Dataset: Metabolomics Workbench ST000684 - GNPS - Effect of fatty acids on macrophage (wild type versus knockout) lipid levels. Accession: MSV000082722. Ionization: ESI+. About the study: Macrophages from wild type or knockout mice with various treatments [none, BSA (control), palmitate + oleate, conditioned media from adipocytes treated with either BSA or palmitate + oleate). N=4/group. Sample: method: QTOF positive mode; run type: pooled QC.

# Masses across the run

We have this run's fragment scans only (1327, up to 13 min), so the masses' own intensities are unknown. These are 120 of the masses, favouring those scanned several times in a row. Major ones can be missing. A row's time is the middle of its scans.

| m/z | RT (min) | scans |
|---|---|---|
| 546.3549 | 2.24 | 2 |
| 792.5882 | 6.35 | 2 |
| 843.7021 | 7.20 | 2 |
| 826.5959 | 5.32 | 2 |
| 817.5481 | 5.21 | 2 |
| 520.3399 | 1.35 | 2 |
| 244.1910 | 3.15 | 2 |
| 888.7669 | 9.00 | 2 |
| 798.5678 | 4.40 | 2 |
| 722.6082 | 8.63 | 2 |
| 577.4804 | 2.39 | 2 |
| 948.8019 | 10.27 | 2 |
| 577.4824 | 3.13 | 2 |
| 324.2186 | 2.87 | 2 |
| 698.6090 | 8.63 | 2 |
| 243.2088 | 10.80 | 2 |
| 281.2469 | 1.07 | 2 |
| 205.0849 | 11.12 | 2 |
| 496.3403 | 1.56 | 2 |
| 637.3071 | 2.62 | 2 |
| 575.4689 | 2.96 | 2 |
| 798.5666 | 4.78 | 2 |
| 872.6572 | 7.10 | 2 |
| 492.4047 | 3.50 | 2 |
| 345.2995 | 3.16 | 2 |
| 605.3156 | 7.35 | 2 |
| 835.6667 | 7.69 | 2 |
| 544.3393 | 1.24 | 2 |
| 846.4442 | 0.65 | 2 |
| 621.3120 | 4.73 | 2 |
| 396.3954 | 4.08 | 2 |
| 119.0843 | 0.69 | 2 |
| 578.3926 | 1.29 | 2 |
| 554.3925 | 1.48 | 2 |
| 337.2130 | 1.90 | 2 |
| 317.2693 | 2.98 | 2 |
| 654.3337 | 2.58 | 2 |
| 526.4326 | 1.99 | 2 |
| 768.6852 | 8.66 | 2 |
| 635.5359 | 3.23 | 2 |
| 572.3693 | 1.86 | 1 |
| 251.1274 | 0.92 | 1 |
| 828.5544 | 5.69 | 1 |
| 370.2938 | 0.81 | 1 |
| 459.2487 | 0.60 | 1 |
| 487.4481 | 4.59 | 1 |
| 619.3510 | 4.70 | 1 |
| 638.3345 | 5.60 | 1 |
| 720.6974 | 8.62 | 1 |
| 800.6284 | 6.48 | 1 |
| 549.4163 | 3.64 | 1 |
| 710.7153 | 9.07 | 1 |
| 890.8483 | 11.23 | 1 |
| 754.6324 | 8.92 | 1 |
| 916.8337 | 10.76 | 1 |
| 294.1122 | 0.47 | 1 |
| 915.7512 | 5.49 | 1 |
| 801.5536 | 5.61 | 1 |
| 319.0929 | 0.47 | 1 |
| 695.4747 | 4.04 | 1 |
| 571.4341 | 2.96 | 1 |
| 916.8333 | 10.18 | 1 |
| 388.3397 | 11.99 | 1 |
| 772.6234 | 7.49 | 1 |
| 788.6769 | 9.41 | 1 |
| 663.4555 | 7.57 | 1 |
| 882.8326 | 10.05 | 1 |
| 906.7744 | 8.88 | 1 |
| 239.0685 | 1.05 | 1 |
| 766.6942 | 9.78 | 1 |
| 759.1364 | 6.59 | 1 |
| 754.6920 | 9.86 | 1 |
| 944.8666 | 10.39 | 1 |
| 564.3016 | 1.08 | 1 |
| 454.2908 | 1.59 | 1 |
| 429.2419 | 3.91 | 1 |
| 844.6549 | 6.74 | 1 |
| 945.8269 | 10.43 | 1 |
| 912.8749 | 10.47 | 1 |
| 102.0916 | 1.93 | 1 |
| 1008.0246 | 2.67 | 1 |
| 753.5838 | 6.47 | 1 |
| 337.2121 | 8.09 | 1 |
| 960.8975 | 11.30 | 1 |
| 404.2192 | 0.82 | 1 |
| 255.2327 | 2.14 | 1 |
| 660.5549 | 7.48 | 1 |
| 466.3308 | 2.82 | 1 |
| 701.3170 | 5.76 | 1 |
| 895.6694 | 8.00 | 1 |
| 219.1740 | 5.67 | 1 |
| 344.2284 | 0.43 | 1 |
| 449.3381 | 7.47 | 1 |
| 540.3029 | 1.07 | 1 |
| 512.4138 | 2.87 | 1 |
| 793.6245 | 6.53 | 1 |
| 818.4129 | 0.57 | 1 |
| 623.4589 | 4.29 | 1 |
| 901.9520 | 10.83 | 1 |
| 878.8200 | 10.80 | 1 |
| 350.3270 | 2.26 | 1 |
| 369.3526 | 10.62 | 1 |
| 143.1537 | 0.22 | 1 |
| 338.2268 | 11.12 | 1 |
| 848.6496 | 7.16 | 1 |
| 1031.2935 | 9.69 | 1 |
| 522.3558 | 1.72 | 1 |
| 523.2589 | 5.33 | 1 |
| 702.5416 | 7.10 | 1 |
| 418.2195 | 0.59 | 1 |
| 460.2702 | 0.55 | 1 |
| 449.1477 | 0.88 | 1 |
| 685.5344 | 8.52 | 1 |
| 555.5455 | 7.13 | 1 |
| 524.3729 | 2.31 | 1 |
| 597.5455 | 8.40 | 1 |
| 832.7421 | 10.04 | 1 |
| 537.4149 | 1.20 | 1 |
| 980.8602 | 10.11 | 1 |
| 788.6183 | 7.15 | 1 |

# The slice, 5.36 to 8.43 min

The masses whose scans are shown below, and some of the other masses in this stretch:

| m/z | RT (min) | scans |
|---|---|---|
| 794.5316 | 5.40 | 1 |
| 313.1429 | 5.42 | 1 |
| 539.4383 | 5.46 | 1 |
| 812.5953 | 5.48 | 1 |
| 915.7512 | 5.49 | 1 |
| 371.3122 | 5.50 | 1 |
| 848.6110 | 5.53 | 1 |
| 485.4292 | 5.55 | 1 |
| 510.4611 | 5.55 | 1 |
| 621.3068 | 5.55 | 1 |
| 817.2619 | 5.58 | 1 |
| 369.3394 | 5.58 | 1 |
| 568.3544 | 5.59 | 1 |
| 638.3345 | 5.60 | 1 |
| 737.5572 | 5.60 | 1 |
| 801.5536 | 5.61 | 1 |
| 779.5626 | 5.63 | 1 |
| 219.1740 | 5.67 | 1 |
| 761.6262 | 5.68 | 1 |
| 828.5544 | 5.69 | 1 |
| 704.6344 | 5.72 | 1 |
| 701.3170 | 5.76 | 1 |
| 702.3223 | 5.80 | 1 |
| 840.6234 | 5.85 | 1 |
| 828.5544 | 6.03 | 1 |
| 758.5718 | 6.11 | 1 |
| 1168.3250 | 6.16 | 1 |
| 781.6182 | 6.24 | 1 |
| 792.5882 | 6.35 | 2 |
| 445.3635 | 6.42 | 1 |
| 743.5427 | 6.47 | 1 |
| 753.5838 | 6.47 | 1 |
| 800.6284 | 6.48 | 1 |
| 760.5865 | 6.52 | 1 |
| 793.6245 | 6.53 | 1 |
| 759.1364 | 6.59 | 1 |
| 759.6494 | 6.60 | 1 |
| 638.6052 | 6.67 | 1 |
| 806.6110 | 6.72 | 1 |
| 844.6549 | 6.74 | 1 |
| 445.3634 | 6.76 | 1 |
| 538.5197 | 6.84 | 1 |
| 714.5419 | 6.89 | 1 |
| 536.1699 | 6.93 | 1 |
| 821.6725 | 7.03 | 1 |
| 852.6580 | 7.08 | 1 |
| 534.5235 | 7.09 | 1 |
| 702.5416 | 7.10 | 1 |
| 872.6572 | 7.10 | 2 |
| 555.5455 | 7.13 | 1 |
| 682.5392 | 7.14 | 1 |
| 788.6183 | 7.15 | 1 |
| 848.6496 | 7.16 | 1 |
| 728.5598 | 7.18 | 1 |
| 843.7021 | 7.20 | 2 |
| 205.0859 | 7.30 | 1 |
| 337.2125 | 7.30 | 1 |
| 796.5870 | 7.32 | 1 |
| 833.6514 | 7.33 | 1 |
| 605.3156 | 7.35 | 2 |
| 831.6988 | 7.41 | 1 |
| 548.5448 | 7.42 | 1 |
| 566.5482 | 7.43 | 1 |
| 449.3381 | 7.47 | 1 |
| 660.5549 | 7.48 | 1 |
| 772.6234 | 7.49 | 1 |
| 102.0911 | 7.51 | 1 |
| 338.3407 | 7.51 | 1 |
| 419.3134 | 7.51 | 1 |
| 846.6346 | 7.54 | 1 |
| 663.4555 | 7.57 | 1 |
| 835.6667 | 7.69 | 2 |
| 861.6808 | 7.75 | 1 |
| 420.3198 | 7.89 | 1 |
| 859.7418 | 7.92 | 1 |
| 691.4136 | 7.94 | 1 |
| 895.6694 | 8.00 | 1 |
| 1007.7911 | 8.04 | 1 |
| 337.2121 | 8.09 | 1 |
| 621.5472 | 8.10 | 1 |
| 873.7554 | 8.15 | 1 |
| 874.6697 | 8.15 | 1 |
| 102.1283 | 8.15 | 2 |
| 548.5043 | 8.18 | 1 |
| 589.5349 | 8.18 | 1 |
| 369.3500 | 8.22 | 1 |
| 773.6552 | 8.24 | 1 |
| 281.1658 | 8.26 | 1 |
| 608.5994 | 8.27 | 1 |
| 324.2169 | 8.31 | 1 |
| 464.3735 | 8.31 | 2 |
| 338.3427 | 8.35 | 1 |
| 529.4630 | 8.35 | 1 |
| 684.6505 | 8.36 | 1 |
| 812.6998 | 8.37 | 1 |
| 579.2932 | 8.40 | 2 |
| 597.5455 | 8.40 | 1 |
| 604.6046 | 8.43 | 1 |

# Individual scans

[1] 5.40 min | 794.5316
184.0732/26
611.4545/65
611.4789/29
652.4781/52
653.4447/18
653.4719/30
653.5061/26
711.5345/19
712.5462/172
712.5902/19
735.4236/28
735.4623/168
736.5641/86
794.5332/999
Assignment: Best ion formula, uncertain: C42H78NNaO9P+.

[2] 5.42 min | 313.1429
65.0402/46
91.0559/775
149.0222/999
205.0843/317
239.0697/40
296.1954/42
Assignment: Likely Benzyl butyl phthalate, CCCCOC(=O)c1ccccc1C(=O)OCc1ccccc1 or a close isomer (C19H20O4, [M+H]+). Confidence 0.81. Class: Benzene and substituted derivatives.
Fragment ions: 239.0697: C15H11O3+ (loss of C4H10O) | 205.0843: C12H13O3+ (loss of C7H8O) | 149.0222: C8H5O3+ (loss of C11H16O)
Ranked candidates for C19H20O4 [M+H]+: Benzyl butyl phthalate, CCCCOC(=O)c1ccccc1C(=O)OCc1ccccc1 0.45 | not listed 0.55

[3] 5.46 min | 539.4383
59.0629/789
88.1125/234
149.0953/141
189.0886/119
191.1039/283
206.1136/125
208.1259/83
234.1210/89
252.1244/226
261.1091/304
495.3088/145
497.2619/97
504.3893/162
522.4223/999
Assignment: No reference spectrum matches. No formula scored well. Low-mass fragments fit 88.1125 C5H14N+.

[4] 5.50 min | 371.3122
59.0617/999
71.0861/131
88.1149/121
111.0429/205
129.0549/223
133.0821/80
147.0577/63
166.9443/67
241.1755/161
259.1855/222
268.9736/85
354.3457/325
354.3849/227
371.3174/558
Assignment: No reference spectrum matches. No formula scored well. Low-mass fragments fit 129.0549 C6H9O3+, 71.0861 C5H11+.

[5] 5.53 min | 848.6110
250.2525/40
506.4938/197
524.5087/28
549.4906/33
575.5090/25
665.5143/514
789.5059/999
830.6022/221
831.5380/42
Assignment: Best ion formula, uncertain: C45H86NO13+.

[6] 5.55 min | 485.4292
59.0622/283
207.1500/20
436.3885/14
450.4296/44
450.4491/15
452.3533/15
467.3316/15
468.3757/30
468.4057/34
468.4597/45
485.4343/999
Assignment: Best ion formula, uncertain: C28H57N2O4+. Another ion of the same compound would help confirm this.

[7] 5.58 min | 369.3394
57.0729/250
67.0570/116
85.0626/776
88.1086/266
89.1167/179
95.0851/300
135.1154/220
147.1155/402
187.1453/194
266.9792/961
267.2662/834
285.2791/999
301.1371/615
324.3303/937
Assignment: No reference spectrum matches. No formula scored well. Low-mass fragments fit 95.0851 C7H11+.

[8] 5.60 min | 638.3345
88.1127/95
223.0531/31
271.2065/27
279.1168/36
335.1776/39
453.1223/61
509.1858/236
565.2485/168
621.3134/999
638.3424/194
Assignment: Best ion formula, uncertain: C33H54NO7P2+. Confidence 0.59.
Fragment ions: 638.3424: C33H54NO7P2+ (precursor) | 621.3134: C33H51O7P2+ (loss of NH3) | 565.2485: C29H43O7P2+ (loss of C4H11N) | 509.1858: C25H35O7P2+ (loss of C8H19N) | 453.1223: C21H27O7P2+ (loss of C12H27N)
Ranked candidates for C33H50O7P2 [M+NH4]+: CC(C)(C)c1ccc(OP2OCC3(CO2)COP(=O)(Oc2ccc(C(C)(C)C)cc2C(C)(C)C)OC3)c(C(C)(C)C)c1 0.39 | not listed 0.61

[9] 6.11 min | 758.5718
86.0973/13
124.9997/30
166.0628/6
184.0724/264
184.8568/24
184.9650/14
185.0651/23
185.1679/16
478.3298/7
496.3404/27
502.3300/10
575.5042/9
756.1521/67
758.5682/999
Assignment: Fragments are those of a phosphatidylcholine. Mass fits PC 34:2, C42H80NO8P, as [M+H]+.
Fragment ions: 758.5682: C42H81NO8P+ (precursor) | 496.3404: C24H51NO7P+ | 184.0724: C5H15NO4P+ | 124.9997: C2H6O4P+ | 86.0973: C5H12N+

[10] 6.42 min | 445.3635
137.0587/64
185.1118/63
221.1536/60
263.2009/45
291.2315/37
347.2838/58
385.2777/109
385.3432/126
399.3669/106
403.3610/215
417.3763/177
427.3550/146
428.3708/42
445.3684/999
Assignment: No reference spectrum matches. No formula scored well. Losses from the precursor: C2H4O2 to 385.3432.

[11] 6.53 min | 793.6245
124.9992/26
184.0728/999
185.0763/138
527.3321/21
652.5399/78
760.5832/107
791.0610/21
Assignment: C46H86N2O6P+; most likely C46H85N2O6P as [M+H]+. No structure assigned. Confidence 0.81.
Fragment ions: 760.5832: C45H81N2O5P+• | 652.5399: C39H75NO4P+ (loss of C7H11NO2) | 184.0728: C5H15NO4P+

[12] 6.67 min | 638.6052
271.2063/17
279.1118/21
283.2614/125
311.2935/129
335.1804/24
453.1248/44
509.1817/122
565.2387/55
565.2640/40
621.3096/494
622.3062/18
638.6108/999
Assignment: Best ion formula, uncertain: C40H80NO4+. A better scan would help confirm this.

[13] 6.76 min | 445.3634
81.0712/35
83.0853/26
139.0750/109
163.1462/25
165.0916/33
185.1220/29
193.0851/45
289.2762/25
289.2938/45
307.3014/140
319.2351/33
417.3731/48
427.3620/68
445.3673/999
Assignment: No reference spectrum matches. No formula scored well. Low-mass fragments fit 83.0853 C6H11+.

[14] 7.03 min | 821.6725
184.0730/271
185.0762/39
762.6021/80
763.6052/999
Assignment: Best ion formula, uncertain: C45H94N2O8P+. Confidence 0.59.
Fragment ions: 762.6021: C42H85NO8P+ (loss of C3H9N) | 184.0730: C5H15NO4P+

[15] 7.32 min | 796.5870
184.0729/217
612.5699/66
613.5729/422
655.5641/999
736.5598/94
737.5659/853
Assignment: Best ion formula, uncertain: C45H83NO8P+. Confidence 0.87. Class: Glycerophospholipids.
Fragment ions: 737.5659: C43H80NO6P+• | 736.5598: C43H79NO6P+ (loss of C2H4O2) | 655.5641: C43H75O4+ (loss of C2H8NO4P) | 613.5729: C38H77O5+ (loss of C7H6NO3P) | 612.5699: C41H74NO2+ (loss of C4H9O6P) | 184.0729: C5H15NO4P+

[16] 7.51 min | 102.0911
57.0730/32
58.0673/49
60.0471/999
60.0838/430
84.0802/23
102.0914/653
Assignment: Best ion formula, uncertain: C5H12NO+. May be an in-source fragment.

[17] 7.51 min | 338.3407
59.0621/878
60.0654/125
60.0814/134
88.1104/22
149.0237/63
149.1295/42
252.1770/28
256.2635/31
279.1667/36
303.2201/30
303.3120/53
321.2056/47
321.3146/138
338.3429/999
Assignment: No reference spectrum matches. No formula scored well. Losses from the precursor: NH3 to 321.3146. Low-mass fragments fit 60.0814 C3H10N+.

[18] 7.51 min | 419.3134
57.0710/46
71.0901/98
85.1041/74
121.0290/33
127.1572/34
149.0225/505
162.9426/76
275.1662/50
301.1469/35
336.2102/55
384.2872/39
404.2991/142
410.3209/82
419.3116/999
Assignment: Best ion formula, uncertain: C24H44NaO4+.

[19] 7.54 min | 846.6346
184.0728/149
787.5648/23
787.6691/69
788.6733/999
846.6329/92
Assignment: Best ion formula, uncertain: C48H90NNaO7P+. A better scan would help confirm this. Much of the strong signal is not assigned to this ion.

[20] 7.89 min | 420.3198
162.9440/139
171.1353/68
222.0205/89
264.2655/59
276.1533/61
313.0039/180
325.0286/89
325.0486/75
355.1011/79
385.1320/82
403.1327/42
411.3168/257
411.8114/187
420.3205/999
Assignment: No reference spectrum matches. No formula scored well.

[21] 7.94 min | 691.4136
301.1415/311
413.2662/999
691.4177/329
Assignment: Best ion formula, uncertain: C40H60NaO8+. A better scan would help confirm this. Confidence 0.75.

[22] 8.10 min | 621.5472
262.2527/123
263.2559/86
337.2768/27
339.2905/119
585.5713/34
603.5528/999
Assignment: Best ion formula, uncertain: C39H73O5+. A better scan would help confirm this. Much of the strong signal is not assigned to this ion.

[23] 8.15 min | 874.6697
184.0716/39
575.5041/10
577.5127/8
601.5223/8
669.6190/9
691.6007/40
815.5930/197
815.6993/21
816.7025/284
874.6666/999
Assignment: Best ion formula, uncertain: C50H94NNaO7P+.

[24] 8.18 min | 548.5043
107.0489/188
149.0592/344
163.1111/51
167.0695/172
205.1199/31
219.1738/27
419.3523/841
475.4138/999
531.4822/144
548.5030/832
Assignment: Likely Irganox 1076, CCCCCCCCCCCCCCCCCCOC(=O)CCc1cc(C(C)(C)C)c(O)c(C(C)(C)C)c1 or a close isomer (C35H62O3, [M+NH4]+). Confidence 0.77. Class: Fatty Acyls.
Fragment ions: 548.5030: C35H66NO3+ (precursor) | 475.4138: C31H55O3+ (loss of C4H11N) | 419.3523: C27H47O3+ (loss of C8H19N) | 167.0695: C9H11O3+ | 163.1111: C11H15O+ | 149.0592: C9H9O2+ | 107.0489: C7H7O+

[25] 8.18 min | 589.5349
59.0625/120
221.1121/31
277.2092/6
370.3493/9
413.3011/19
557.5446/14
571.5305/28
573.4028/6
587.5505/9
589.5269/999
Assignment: Best ion formula, uncertain: C37H69N2O3+. Another ion of the same compound would help confirm this.

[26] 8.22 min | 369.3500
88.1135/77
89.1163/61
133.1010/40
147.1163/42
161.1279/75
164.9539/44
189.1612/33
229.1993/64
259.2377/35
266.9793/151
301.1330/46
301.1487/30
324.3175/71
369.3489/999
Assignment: Best ion formula, uncertain: C27H45+. A better scan would help confirm this.

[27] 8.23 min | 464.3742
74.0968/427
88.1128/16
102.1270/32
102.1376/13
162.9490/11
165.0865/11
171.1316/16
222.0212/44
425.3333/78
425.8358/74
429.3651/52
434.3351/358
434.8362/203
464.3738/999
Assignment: Best ion formula, uncertain: C28H50NO4+. A better scan would help confirm this.

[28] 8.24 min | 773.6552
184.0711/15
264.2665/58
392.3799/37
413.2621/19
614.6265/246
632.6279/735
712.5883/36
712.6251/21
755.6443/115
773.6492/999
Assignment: Tentatively the lipid PE-Cer 42:1;O2 (C44H89N2O6P, [M+H]+). Confidence 0.70.
Fragment ions: 773.6492: C44H90N2O6P+ (precursor) | 755.6443: C44H88N2O5P+ (loss of H2O) | 614.6265: C42H80NO+ | 264.2665: C18H34N+

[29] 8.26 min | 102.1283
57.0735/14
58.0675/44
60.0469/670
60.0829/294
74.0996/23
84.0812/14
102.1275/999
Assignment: Best ion formula, uncertain: C6H16N+.

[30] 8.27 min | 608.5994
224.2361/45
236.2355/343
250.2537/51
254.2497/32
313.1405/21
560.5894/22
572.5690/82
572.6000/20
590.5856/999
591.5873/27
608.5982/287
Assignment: Tentatively the lipid Cer 39:1;O2 (C39H77NO3, [M+H]+). Confidence 0.62.
Fragment ions: 608.5982: C39H78NO3+ (precursor) | 590.5856: C39H76NO2+ (loss of H2O) | 250.2537: C17H32N+ | 236.2355: C16H30N+ | 224.2361: C15H30N+

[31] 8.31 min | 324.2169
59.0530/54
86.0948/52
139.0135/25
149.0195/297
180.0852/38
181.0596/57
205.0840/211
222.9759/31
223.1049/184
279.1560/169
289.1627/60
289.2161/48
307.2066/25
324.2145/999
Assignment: Best ion formula, uncertain: C18H30NO4+. This spectrum alone may not be enough to confirm it.

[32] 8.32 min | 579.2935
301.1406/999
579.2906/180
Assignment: Best ion formula, uncertain: C32H44NaO8+. A better scan would help confirm this. Confidence 0.80.
Fragment ions: 579.2906: C32H44NaO8+ (precursor) | 301.1406: C16H22NaO4+

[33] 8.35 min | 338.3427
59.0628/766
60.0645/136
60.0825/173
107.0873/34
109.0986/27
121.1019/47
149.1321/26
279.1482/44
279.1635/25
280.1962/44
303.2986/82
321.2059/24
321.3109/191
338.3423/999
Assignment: Best ion formula, uncertain: C22H44NO+. This spectrum alone may not be enough to confirm it.

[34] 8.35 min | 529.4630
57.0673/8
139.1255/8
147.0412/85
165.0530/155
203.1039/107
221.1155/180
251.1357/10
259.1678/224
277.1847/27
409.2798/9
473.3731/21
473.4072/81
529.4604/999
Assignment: Composition C35H61O3+; not identified further. A better scan would help confirm this.

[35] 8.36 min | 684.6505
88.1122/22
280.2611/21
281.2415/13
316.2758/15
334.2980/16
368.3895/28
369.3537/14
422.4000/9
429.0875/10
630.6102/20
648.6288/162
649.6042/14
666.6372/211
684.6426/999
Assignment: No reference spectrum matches. Ranked ion formulas (unconfirmed): C42H86NO5+ 0.94. The first would be C42H85NO5 as [M+H]+. Assuming C42H86NO5+: fragment formulas: 666.6372 C42H84NO4+, 648.6288 C42H82NO3+, 368.3895 C24H50NO+, 280.2611 C18H34NO+, 88.1122 C5H14N+. Losses from the precursor: H2O to 666.6372, 2 H2O to 648.6288.

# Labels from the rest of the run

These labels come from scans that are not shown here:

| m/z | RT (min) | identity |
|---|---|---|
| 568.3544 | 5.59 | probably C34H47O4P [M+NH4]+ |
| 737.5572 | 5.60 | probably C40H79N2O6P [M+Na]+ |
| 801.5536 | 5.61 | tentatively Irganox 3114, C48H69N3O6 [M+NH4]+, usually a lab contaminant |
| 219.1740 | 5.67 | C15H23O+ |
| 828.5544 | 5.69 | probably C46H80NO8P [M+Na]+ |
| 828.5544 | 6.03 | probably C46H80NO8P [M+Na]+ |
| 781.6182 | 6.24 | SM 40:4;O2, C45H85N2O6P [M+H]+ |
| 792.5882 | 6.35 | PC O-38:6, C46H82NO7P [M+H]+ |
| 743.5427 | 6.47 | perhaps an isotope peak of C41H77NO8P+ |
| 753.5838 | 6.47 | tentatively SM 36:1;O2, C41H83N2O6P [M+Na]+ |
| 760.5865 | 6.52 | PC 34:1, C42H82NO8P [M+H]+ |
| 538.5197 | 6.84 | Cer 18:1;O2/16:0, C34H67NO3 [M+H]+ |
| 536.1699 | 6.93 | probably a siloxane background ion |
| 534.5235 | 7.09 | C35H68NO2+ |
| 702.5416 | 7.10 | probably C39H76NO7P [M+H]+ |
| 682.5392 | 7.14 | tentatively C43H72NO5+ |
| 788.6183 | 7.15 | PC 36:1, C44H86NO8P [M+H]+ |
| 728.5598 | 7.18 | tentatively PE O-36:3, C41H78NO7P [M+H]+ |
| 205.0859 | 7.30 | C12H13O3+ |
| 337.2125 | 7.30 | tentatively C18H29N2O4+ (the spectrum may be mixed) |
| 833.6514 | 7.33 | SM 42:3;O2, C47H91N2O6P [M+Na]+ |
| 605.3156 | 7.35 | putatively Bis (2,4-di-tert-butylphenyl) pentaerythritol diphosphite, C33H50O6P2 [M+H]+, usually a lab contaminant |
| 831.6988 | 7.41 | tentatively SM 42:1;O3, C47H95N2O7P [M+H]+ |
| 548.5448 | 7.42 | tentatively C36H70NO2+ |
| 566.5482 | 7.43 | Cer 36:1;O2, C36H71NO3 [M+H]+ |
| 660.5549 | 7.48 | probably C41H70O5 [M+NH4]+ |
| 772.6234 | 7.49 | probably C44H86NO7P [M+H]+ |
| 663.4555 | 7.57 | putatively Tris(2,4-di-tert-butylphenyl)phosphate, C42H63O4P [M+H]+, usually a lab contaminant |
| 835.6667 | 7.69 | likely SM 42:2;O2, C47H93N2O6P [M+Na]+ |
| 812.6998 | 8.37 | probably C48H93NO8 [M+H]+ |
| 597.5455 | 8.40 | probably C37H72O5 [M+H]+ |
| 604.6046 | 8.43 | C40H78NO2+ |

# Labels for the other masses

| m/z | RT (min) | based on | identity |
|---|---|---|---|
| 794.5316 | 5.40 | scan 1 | tentatively C42H78NNaO9P+ |
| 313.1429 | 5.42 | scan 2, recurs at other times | likely Benzyl butyl phthalate or an isomer, C19H20O4 [M+H]+, usually a lab contaminant (perhaps background, or a peak's tail) |
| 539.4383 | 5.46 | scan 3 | unknown |
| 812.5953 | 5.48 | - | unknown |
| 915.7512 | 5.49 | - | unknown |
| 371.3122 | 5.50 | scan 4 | unknown |
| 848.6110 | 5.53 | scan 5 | tentatively C45H86NO13+ |
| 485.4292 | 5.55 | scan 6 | tentatively C28H57N2O4+ |
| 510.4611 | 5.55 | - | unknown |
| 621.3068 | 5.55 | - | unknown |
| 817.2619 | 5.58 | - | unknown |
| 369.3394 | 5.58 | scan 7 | unknown |
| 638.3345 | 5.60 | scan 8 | tentatively C33H54NO7P2+ |
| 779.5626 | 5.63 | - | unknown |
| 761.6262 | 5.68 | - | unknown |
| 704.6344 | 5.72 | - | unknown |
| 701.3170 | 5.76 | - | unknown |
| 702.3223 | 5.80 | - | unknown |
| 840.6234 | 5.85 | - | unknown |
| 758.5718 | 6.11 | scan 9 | PC 34:2, C42H80NO8P [M+H]+ |
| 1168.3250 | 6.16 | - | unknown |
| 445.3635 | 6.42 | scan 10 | unknown |
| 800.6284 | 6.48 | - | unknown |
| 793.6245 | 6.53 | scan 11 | probably C46H85N2O6P [M+H]+ |
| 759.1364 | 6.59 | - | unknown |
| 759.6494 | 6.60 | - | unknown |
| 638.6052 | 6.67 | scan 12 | tentatively C40H80NO4+ |
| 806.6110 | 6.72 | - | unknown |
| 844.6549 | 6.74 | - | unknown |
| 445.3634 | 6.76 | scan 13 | unknown |
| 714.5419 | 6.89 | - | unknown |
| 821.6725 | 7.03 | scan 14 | tentatively C45H94N2O8P+ |
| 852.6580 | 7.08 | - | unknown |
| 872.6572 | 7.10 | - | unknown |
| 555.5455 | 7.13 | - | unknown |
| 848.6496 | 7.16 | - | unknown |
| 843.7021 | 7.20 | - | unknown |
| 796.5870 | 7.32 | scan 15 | tentatively C45H83NO8P+ |
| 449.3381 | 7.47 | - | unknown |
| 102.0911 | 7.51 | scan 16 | tentatively C5H12NO+ |
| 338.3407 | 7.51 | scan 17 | unknown |
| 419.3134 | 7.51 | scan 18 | tentatively C24H44NaO4+ |
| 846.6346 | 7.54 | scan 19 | tentatively C48H90NNaO7P+ (the spectrum may be mixed) |
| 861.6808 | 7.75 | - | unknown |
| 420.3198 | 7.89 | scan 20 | unknown |
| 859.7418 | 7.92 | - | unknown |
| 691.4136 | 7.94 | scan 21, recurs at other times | tentatively C40H60NaO8+ (perhaps background, or a peak's tail) |
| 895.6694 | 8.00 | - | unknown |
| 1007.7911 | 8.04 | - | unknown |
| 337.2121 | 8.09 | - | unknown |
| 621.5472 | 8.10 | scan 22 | tentatively C39H73O5+ (the spectrum may be mixed) |
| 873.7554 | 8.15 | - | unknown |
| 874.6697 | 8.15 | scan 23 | tentatively C50H94NNaO7P+ |
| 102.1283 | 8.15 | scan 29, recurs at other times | tentatively C6H16N+ (perhaps background, or a peak's tail) |
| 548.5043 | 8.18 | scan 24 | likely Irganox 1076 or an isomer, C35H62O3 [M+NH4]+, usually a lab contaminant |
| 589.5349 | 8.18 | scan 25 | tentatively C37H69N2O3+ |
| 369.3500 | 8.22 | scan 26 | tentatively C27H45+ |
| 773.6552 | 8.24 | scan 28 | tentatively PE-Cer 42:1;O2, C44H89N2O6P [M+H]+ |
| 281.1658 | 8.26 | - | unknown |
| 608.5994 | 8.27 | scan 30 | tentatively Cer 39:1;O2, C39H77NO3 [M+H]+ |
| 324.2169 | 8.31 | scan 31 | tentatively C18H30NO4+ |
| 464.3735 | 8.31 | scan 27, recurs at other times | tentatively C28H50NO4+ (perhaps background, or a peak's tail) |
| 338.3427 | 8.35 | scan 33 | tentatively C22H44NO+ |
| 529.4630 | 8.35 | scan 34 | probably C35H61O3+ |
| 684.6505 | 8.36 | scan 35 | unknown |
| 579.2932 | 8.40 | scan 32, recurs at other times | tentatively C32H44NaO8+ (perhaps background, or a peak's tail) |